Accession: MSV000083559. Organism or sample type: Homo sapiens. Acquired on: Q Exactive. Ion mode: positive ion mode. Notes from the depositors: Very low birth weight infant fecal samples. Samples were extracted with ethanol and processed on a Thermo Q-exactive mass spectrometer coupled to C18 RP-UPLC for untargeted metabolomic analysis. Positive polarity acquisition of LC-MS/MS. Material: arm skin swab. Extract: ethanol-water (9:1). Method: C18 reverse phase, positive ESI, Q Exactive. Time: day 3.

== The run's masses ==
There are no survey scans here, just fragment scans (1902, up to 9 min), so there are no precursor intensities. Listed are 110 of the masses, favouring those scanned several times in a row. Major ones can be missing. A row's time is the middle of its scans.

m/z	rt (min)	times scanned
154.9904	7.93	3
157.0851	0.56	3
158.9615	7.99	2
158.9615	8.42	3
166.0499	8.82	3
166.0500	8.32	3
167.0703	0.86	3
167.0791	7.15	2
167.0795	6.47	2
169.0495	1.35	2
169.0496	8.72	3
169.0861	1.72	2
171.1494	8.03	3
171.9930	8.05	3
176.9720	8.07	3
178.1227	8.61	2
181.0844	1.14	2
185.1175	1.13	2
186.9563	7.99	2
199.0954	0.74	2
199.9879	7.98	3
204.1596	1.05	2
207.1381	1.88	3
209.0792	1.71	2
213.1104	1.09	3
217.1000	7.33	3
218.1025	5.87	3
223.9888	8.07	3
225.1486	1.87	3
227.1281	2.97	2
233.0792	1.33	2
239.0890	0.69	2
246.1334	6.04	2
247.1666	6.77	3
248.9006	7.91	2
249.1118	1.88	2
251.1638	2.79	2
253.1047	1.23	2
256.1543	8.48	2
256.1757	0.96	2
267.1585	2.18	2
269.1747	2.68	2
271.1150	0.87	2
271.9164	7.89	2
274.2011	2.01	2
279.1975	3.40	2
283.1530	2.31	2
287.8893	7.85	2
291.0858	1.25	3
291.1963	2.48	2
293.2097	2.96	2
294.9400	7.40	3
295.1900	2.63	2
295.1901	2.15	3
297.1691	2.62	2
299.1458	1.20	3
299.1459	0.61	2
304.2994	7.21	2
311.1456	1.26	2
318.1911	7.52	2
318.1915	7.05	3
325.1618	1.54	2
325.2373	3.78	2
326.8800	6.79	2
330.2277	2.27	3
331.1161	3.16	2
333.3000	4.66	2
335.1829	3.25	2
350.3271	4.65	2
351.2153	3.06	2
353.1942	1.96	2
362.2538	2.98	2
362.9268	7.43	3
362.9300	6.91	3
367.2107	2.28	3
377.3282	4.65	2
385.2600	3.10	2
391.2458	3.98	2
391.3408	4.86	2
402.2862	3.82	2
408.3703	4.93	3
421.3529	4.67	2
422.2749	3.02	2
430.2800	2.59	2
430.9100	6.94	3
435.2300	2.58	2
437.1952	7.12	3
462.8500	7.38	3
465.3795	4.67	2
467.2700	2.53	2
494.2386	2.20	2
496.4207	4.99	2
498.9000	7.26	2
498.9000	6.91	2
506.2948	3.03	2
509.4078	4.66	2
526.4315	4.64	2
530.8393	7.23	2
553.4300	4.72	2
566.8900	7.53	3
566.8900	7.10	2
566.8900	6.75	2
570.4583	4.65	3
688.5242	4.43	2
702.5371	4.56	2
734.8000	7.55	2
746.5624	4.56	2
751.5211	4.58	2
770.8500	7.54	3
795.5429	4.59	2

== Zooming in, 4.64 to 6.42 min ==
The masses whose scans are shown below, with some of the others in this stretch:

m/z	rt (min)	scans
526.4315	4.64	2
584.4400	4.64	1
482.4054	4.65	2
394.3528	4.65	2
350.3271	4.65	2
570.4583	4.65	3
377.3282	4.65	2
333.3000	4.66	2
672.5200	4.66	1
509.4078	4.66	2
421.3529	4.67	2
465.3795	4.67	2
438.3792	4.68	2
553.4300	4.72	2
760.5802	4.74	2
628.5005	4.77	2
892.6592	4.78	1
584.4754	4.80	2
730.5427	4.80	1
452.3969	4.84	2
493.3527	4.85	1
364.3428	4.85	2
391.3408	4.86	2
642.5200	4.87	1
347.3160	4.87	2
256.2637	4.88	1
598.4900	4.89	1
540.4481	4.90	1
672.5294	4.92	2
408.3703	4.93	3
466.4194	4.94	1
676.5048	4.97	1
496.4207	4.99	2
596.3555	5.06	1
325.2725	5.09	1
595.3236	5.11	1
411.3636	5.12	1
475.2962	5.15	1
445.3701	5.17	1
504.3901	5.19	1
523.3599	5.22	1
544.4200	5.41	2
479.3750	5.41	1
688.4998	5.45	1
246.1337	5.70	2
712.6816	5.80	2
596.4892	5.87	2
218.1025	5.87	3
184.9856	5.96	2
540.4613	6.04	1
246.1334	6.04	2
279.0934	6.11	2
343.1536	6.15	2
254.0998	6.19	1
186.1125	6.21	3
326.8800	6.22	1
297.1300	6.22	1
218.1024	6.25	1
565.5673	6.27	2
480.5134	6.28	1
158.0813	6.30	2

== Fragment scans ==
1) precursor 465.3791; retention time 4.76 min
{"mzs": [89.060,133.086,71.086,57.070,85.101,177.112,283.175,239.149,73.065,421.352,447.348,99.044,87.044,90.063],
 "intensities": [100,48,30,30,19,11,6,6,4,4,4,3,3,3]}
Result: C25H53O7+; most likely C25H52O7 as [M+H]+. No structure assigned.
Peaks:
  283.175 = C12H27O7+ loss of C13H26
  239.149 = C10H23O6+
  85.101 = C6H13+
  73.065 = C4H9O+
  71.086 = C5H11+
  57.070 = C4H9+

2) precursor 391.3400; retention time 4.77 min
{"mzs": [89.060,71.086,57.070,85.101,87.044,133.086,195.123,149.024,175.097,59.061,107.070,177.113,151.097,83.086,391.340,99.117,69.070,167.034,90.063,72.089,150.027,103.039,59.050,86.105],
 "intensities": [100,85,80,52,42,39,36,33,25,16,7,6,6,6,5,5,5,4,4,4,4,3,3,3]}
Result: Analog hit: 3,6,9,12-Tetraoxatetracosan-1-ol | CCCCCCCCCCCCOCCOCCOCCOCCO | [M+H]+ | delta +28.0313 | +C2H4. Likely C22H46O5, observed as [M+H]+. Reads as C2H4 more (chain two carbons longer, or two methyls). The scaffold is a hypothesis.
Peaks:
  391.340 = C22H47O5+ (precursor)
  195.123 = C8H19O5+ loss of C14H28
  151.097 = C6H15O4+
  107.070 = C4H11O3+
  99.117 = C7H15+
  87.044 = C4H7O2+
  85.101 = C6H13+
  83.086 = C6H11+
  71.086 = C5H11+
  69.070 = C5H9+
  57.070 = C4H9+

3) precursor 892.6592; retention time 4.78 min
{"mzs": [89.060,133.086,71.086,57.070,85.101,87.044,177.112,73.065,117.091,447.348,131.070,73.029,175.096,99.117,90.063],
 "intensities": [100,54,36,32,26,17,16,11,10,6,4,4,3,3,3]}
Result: C44H94NO16+; most likely C44H90O16 as [M+NH4]+. No structure assigned.
Peaks:
  447.348 = C28H47O4+
  177.112 = C8H17O4+
  133.086 = C6H13O3+
  117.091 = C6H13O2+
  89.060 = C4H9O2+
  87.044 = C4H7O2+
  85.101 = C6H13+
  73.065 = C4H9O+
  71.086 = C5H11+
  57.070 = C4H9+

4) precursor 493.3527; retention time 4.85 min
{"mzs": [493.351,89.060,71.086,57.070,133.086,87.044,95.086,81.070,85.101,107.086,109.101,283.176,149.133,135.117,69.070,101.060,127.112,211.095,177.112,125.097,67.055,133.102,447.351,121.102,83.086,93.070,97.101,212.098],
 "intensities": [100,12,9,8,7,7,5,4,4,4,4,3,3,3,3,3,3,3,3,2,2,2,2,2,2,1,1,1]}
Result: Precursor ion composition C29H49O6+; no structure assigned.
Peaks:
  493.351 = C29H49O6+ (precursor)
  149.133 = C11H17+
  135.117 = C10H15+
  133.102 = C10H13+
  127.112 = C8H15O+
  109.101 = C8H13+
  107.086 = C8H11+
  101.060 = C5H9O2+
  97.101 = C7H13+
  95.086 = C7H11+
  93.070 = C7H9+
  87.044 = C4H7O2+
  85.101 = C6H13+
  83.086 = C6H11+
  81.070 = C6H9+
  71.086 = C5H11+
  69.070 = C5H9+
  67.055 = C5H7+
  57.070 = C4H9+

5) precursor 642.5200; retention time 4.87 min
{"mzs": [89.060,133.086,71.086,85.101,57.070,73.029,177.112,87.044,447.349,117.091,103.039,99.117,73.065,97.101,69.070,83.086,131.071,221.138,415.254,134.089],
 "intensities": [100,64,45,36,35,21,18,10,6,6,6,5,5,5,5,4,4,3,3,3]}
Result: C33H72NO10+; most likely C33H68O10 as [M+NH4]+. No structure assigned.
Peaks:
  177.112 = C8H17O4+
  133.086 = C6H13O3+
  117.091 = C6H13O2+
  103.039 = C4H7O3+
  99.117 = C7H15+
  97.101 = C7H13+
  89.060 = C4H9O2+
  87.044 = C4H7O2+
  85.101 = C6H13+
  73.065 = C4H9O+
  73.029 = C3H5O2+
  71.086 = C5H11+
  69.070 = C5H9+
  57.070 = C4H9+

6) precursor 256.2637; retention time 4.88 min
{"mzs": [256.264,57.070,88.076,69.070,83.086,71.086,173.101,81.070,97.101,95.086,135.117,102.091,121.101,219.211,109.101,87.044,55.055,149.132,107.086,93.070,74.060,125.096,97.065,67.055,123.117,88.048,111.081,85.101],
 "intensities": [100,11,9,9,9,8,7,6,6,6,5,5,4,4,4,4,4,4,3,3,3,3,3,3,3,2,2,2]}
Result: C16H34NO+; most likely C16H33NO as [M+H]+. No structure assigned.
Structure candidates for C16H33NO [M+H]+, most likely first:
  Palmitamide, CCCCCCCCCCCCCCCC(N)=O, p=0.23
  none of these, p=0.77
Peaks:
  256.264 = C16H34NO+ (precursor)
  135.117 = C10H15+
  123.117 = C9H15+
  111.081 = C7H11O+
  109.101 = C8H13+
  107.086 = C8H11+
  102.091 = C5H12NO+ loss of C11H22
  97.101 = C7H13+ loss of C9H21NO
  97.065 = C6H9O+
  95.086 = C7H11+
  93.070 = C7H9+
  88.076 = C4H10NO+ loss of C12H24
  85.101 = C6H13+ loss of C10H21NO
  83.086 = C6H11+ loss of C10H23NO
  81.070 = C6H9+
  74.060 = C3H8NO+ loss of C13H26
  71.086 = C5H11+ loss of C11H23NO
  69.070 = C5H9+ loss of C11H25NO
  67.055 = C5H7+
  57.070 = C4H9+ loss of C12H25NO
  55.055 = C4H7+

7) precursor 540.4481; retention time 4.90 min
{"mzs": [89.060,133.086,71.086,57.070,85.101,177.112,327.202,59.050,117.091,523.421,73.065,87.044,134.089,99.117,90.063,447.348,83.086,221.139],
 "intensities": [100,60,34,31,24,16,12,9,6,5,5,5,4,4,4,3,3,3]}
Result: C28H62NO8+; most likely C28H58O8 as [M+NH4]+. No structure assigned.
Structure candidates for C28H58O8 [M+NH4]+, most likely first:
  CCCCCCCCCCCCCCOCCOCCOCCOCCOCCOCCOCCO, p=0.48
  none of these, p=0.52
Peaks:
  523.421 = C28H59O8+ loss of NH3
  327.202 = C14H31O8+
  117.091 = C6H13O2+
  87.044 = C4H7O2+
  85.101 = C6H13+
  73.065 = C4H9O+
  71.086 = C5H11+
  59.050 = C3H7O+
  57.070 = C4H9+

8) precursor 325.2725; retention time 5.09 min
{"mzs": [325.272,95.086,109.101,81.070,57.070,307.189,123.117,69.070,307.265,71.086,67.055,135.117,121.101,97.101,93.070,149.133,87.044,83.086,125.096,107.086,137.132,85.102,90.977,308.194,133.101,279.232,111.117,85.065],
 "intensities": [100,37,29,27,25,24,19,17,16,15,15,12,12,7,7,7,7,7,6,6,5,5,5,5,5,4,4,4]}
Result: Ion formula C20H37O3+; adduct and structure open.
Peaks:
  325.272 = C20H37O3+ (precursor)
  307.265 = C20H35O2+ loss of H2O
  279.232 = C18H31O2+ loss of C2H6O
  149.133 = C11H17+ loss of C9H20O3
  137.132 = C10H17+ loss of C10H20O3
  135.117 = C10H15+ loss of C10H22O3
  133.101 = C10H13+
  123.117 = C9H15+
  111.117 = C8H15+
  109.101 = C8H13+
  107.086 = C8H11+
  97.101 = C7H13+
  95.086 = C7H11+
  93.070 = C7H9+
  87.044 = C4H7O2+
  85.102 = C6H13+
  85.065 = C5H9O+
  83.086 = C6H11+
  81.070 = C6H9+
  71.086 = C5H11+
  69.070 = C5H9+
  67.055 = C5H7+
  57.070 = C4H9+

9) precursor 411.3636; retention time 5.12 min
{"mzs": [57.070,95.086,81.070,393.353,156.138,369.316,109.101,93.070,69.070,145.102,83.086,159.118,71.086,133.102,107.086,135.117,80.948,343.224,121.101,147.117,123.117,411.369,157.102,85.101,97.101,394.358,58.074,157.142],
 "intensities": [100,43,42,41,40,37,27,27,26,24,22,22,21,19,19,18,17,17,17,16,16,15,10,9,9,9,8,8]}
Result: Ion formula C29H47O+; adduct and structure open.
Peaks:
  393.353 = C29H45+ loss of H2O
  369.316 = C26H41O+ loss of C3H6
  159.118 = C12H15+
  157.102 = C12H13+
  147.117 = C11H15+
  145.102 = C11H13+
  135.117 = C10H15+
  133.102 = C10H13+
  123.117 = C9H15+
  109.101 = C8H13+
  107.086 = C8H11+
  97.101 = C7H13+
  95.086 = C7H11+
  93.070 = C7H9+
  85.101 = C6H13+
  83.086 = C6H11+
  81.070 = C6H9+
  71.086 = C5H11+
  69.070 = C5H9+
  57.070 = C4H9+

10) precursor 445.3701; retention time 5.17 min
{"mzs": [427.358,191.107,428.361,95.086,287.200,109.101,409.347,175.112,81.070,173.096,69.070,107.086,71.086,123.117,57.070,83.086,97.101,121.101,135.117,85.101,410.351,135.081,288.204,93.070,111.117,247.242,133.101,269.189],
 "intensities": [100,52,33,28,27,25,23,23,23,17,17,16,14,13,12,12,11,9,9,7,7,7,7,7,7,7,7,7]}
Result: C29H49O3+; most likely C29H48O3 as [M+H]+. No structure assigned.
Peaks:
  427.358 = C29H47O2+ loss of H2O
  409.347 = C29H45O+ loss of 2 H2O
  287.200 = C19H27O2+ loss of C10H22O
  247.242 = C18H31+ loss of C11H18O3
  191.107 = C12H15O2+
  175.112 = C12H15O+
  173.096 = C12H13O+
  135.117 = C10H15+
  135.081 = C9H11O+
  133.101 = C10H13+
  123.117 = C9H15+
  111.117 = C8H15+
  109.101 = C8H13+
  107.086 = C8H11+
  97.101 = C7H13+
  95.086 = C7H11+
  93.070 = C7H9+
  85.101 = C6H13+
  83.086 = C6H11+
  81.070 = C6H9+
  71.086 = C5H11+
  69.070 = C5H9+
  57.070 = C4H9+

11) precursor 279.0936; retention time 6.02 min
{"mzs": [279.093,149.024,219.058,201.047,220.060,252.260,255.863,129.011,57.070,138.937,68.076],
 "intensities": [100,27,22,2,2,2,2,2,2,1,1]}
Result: Ion formula C18H16OP+; adduct and structure open.

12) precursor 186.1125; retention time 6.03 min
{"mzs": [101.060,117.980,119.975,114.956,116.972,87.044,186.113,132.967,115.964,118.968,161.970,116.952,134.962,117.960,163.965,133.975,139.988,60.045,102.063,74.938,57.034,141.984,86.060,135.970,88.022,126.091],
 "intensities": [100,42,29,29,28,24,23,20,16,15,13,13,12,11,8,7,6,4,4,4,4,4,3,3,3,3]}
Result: Tentative composition C9H16NO3+. Some main peaks are unassigned, so the spectrum may be mixed.

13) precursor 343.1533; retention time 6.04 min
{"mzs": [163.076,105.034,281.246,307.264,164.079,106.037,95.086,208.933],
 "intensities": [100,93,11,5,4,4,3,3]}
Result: [M+H]+ of C20H22O5; best candidate, uncertain: Di(propylene glycol) dibenzoate, CC(COCC(C)OC(=O)c1ccccc1)OC(=O)c1ccccc1.
Structure candidates for C20H22O5 [M+H]+, most likely first:
  Di(propylene glycol) dibenzoate, CC(COCC(C)OC(=O)c1ccccc1)OC(=O)c1ccccc1, p=0.59
  2-(2-benzoyloxypropoxy)propyl benzoate, CC(COC(=O)c1ccccc1)OCC(C)OC(=O)c1ccccc1, p=0.11
  3-(3-benzoyloxypropoxy)propyl benzoate, O=C(OCCCOCCCOC(=O)c1ccccc1)c1ccccc1, p=0.10
  2-(1-benzoyloxypropan-2-yloxy)propyl benzoate, CC(COC(=O)c1ccccc1)OC(C)COC(=O)c1ccccc1, p=0.09
  none of these, p=0.11
Peaks:
  163.076 = C10H11O2+ loss of C10H12O3
  105.034 = C7H5O+

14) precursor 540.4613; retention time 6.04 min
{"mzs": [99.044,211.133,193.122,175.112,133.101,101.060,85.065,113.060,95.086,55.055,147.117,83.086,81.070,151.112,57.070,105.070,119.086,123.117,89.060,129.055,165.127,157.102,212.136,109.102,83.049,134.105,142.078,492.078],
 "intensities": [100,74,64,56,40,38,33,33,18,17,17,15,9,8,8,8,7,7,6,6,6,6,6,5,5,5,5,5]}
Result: Tentative composition C32H62NO5+.
Peaks:
  211.133 = C12H19O3+
  193.122 = C12H17O2+
  175.112 = C12H15O+
  165.127 = C11H17O+
  157.102 = C12H13+
  151.112 = C10H15O+
  147.117 = C11H15+
  133.101 = C10H13+
  129.055 = C6H9O3+
  123.117 = C9H15+
  119.086 = C9H11+
  113.060 = C6H9O2+
  109.102 = C8H13+
  105.070 = C8H9+
  101.060 = C5H9O2+
  99.044 = C5H7O2+
  95.086 = C7H11+
  85.065 = C5H9O+
  83.086 = C6H11+
  83.049 = C5H7O+
  81.070 = C6H9+
  57.070 = C4H9+
  55.055 = C4H7+

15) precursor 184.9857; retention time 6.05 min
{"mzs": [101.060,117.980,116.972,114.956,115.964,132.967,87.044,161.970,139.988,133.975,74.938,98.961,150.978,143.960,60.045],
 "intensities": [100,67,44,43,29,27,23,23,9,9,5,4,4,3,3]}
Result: Reads as inorganic or metal-containing ion.

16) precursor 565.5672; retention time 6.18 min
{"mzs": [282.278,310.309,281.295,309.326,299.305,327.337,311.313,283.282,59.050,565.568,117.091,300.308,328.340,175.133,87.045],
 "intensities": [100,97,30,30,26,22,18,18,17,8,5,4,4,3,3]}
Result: [M+H]+ of C36H72N2O2; probably N-[2-(hexadecanoylamino)ethyl]octadecanamide, CCCCCCCCCCCCCCCCCC(=O)NCCNC(=O)CCCCCCCCCCCCCCC or a near isomer. Likely class: Fatty Acyls.
Peaks:
  565.568 = C36H73N2O2+ (precursor)
  327.337 = C20H43N2O+
  310.309 = C20H40NO+
  309.326 = C20H41N2+
  299.305 = C18H39N2O+
  282.278 = C18H36NO+
  281.295 = C18H37N2+
  117.091 = C6H13O2+
  59.050 = C3H7O+

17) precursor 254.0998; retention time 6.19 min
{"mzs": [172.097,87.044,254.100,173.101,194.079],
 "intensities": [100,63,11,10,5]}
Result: [M+Na]+ of C10H17NO5; best candidate, uncertain: 2-[acetyl(2-acetyloxyethyl)amino]ethyl acetate, CC(=O)OCCN(CCOC(C)=O)C(C)=O.
Structure candidates for C10H17NO5 [M+Na]+, most likely first:
  2-[acetyl(2-acetyloxyethyl)amino]ethyl acetate, CC(=O)OCCN(CCOC(C)=O)C(C)=O, p=0.65
  none of these, p=0.35
Peaks:
  254.100 = C10H17NNaO5+ (precursor)
  194.079 = C8H13NNaO3+ loss of C2H4O2
  172.097 = C8H14NO3+ loss of C2H3NaO2
  87.044 = C4H7O2+ loss of C6H10NNaO3

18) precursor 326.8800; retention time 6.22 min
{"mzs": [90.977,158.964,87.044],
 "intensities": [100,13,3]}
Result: Reads as inorganic or metal-containing ion.

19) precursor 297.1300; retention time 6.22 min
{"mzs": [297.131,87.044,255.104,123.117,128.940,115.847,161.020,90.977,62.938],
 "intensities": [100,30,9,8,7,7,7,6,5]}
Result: Small ions: 123.117 C9H15+, 87.044 C4H7O2+.

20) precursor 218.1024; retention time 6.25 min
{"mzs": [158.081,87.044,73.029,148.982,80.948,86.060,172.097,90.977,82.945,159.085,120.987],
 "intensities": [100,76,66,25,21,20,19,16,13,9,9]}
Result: C9H16NO5+; most likely C9H15NO5 as [M+H]+. No structure assigned.
Structure candidates for C9H15NO5 [M+H]+, most likely first:
  2-[2-acetyloxyethyl(formyl)amino]ethyl acetate, CC(=O)OCCN(C=O)CCOC(C)=O, p=0.11
  none of these, p=0.89
Peaks:
  172.097 = C8H14NO3+ loss of CH2O2
  158.081 = C7H12NO3+ loss of C2H4O2
  87.044 = C4H7O2+ loss of C5H9NO3
  86.060 = C4H8NO+ loss of C5H8O4
  73.029 = C3H5O2+ loss of C6H11NO3

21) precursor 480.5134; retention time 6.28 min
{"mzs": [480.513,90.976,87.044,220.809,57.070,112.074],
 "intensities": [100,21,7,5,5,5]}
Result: Tentative composition C32H66NO+. This scan alone may not settle the call.

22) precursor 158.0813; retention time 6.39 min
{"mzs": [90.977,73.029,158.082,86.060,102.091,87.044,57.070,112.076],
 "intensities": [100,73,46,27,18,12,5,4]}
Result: Tentative composition C7H12NO3+.
Peaks:
  158.082 = C7H12NO3+ (precursor)
  102.091 = C5H12NO+ loss of C2O2
  87.044 = C4H7O2+ loss of C3H5NO
  86.060 = C4H8NO+ loss of C3H4O2
  73.029 = C3H5O2+ loss of C4H7NO
  57.070 = C4H9+ loss of C3H3NO3

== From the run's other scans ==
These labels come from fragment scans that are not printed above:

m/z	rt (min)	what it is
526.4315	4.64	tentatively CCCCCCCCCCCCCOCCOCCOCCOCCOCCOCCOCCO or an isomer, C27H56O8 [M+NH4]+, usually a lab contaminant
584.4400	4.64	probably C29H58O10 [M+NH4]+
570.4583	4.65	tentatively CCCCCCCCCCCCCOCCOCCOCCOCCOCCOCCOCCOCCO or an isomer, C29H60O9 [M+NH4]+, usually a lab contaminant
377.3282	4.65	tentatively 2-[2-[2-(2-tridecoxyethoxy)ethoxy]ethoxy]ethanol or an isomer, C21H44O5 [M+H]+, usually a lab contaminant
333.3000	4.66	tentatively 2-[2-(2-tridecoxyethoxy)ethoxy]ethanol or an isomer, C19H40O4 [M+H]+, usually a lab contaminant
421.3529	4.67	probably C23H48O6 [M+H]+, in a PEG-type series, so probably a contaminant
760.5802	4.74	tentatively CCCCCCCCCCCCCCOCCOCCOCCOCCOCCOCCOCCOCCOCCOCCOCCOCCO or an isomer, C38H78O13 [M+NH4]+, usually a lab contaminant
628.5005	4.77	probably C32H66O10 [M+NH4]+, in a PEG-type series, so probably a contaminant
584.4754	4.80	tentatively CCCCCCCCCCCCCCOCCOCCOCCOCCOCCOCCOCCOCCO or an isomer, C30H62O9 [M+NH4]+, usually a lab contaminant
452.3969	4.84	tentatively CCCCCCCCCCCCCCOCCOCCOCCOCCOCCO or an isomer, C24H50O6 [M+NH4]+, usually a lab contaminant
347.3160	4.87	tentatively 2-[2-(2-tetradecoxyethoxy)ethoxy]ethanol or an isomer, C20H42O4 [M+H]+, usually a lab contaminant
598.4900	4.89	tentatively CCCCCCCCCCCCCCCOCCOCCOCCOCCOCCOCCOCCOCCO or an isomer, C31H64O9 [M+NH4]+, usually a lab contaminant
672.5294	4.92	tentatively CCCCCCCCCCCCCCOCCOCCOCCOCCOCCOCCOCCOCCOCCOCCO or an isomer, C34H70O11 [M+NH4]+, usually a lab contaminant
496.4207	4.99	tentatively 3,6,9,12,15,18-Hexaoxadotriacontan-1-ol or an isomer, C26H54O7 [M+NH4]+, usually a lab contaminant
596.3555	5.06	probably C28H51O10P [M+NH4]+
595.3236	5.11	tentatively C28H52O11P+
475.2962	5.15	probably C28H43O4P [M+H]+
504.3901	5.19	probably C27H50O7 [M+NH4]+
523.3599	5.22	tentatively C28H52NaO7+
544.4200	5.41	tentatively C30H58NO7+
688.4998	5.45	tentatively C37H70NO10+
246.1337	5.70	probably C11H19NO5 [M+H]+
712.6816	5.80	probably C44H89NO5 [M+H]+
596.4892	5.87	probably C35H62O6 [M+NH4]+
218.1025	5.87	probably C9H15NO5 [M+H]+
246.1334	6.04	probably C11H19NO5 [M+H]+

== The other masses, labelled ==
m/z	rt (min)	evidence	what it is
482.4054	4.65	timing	probably [M+NH4]+ of the molecule that gives 465.3795 (C25H52O7), in a PEG-type series, so probably a contaminant
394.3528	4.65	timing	probably [M+NH4]+ of the molecule that gives 377.3282 (C21H44O5), usually a lab contaminant
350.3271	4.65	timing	probably [M+NH4]+ of the molecule that gives 333.3000 (tentatively 2-[2-(2-tridecoxyethoxy)ethoxy]ethanol or an isomer), usually a lab contaminant
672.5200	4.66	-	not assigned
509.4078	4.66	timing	probably [M+H]+ of the molecule that gives 526.4315 (tentatively CCCCCCCCCCCCCOCCOCCOCCOCCOCCOCCOCCO or an isomer), usually a lab contaminant
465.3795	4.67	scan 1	probably C25H52O7 [M+H]+, in a PEG-type series, so probably a contaminant
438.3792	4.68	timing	probably [M+NH4]+ of the molecule that gives 421.3529 (C23H48O6), in a PEG-type series, so probably a contaminant
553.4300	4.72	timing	probably [M+H]+ of the molecule that gives 570.4583 (tentatively CCCCCCCCCCCCCOCCOCCOCCOCCOCCOCCOCCOCCO or an isomer), usually a lab contaminant
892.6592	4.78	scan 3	probably C44H90O16 [M+NH4]+, in a PEG-type series, so probably a contaminant
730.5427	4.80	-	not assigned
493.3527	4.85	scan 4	C29H49O6+
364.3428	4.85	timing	probably [M+NH4]+ of the molecule that gives 347.3160 (tentatively 2-[2-(2-tetradecoxyethoxy)ethoxy]ethanol or an isomer), usually a lab contaminant
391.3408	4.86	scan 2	probably C22H46O5 [M+H]+
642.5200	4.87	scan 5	probably C33H68O10 [M+NH4]+
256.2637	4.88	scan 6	probably C16H33NO [M+H]+
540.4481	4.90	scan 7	probably C28H58O8 [M+NH4]+, in a PEG-type series, so probably a contaminant
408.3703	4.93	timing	probably [M+NH4]+ of the molecule that gives 391.3408 (C22H46O5)
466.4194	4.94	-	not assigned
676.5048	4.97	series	probably an ethoxylated polymer, in a series with steps of C2H4O
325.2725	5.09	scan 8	C20H37O3+
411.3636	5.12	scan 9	C29H47O+
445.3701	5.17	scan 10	probably C29H48O3 [M+H]+
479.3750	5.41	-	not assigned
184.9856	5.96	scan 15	probably an inorganic or metal-containing ion
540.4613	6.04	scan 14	tentatively C32H62NO5+
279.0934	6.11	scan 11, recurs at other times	probably C18H16OP+ (perhaps background, or a peak's tail)
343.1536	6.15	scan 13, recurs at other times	tentatively Di(propylene glycol) dibenzoate, C20H22O5 [M+H]+, usually a lab contaminant (perhaps background, or a peak's tail)
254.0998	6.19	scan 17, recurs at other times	tentatively 2-[acetyl(2-acetyloxyethyl)amino]ethyl acetate, C10H17NO5 [M+Na]+, usually a lab contaminant (perhaps background, or a peak's tail)
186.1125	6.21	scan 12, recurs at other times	tentatively C9H16NO3+ (the spectrum may be mixed) (perhaps background, or a peak's tail)
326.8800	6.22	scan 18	probably an inorganic or metal-containing ion
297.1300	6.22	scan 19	not assigned
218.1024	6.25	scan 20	probably C9H15NO5 [M+H]+
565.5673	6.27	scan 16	likely N-[2-(hexadecanoylamino)ethyl]octadecanamide or an isomer, C36H72N2O2 [M+H]+, usually a lab contaminant
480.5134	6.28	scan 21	tentatively C32H66NO+
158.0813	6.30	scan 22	tentatively C7H12NO3+

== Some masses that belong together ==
- At 4.64 min, 2 masses probably come from one molecule, tentatively CCCCCCCCCCCCCOCCOCCOCCOCCOCCOCCOCCO or an isomer (C27H56O8), usually a lab contaminant: 526.4315 [M+NH4]+ and 509.4078 [M+H]+.
- At 4.65 min, 2 masses probably come from one molecule, tentatively CCCCCCCCCCCCCOCCOCCOCCOCCOCCOCCOCCOCCO or an isomer (C29H60O9), usually a lab contaminant: 570.4583 [M+NH4]+ and 553.4300 [M+H]+.
- At 4.65 min, 2 masses probably come from one molecule, tentatively 2-[2-[2-(2-tridecoxyethoxy)ethoxy]ethoxy]ethanol or an isomer (C21H44O5), usually a lab contaminant: 377.3282 [M+H]+ and 394.3528 [M+NH4]+.
- At 4.66 min, 2 masses probably come from one molecule, tentatively 2-[2-(2-tridecoxyethoxy)ethoxy]ethanol or an isomer (C19H40O4), usually a lab contaminant: 333.3000 [M+H]+ and 350.3271 [M+NH4]+.
- At 4.67 min, 2 masses probably come from one molecule, C23H48O6, in a PEG-type series, so probably a contaminant: 421.3529 [M+H]+ and 438.3792 [M+NH4]+.
- At 4.67 min, 2 masses probably come from one molecule, C25H52O7, in a PEG-type series, so probably a contaminant: 465.3795 [M+H]+ and 482.4054 [M+NH4]+.
- At 4.86 min, 2 masses probably come from one molecule, C22H46O5: 391.3408 [M+H]+ and 408.3703 [M+NH4]+.
- At 4.87 min, 2 masses probably come from one molecule, tentatively 2-[2-(2-tetradecoxyethoxy)ethoxy]ethanol or an isomer (C20H42O4), usually a lab contaminant: 347.3160 [M+H]+ and 364.3428 [M+NH4]+.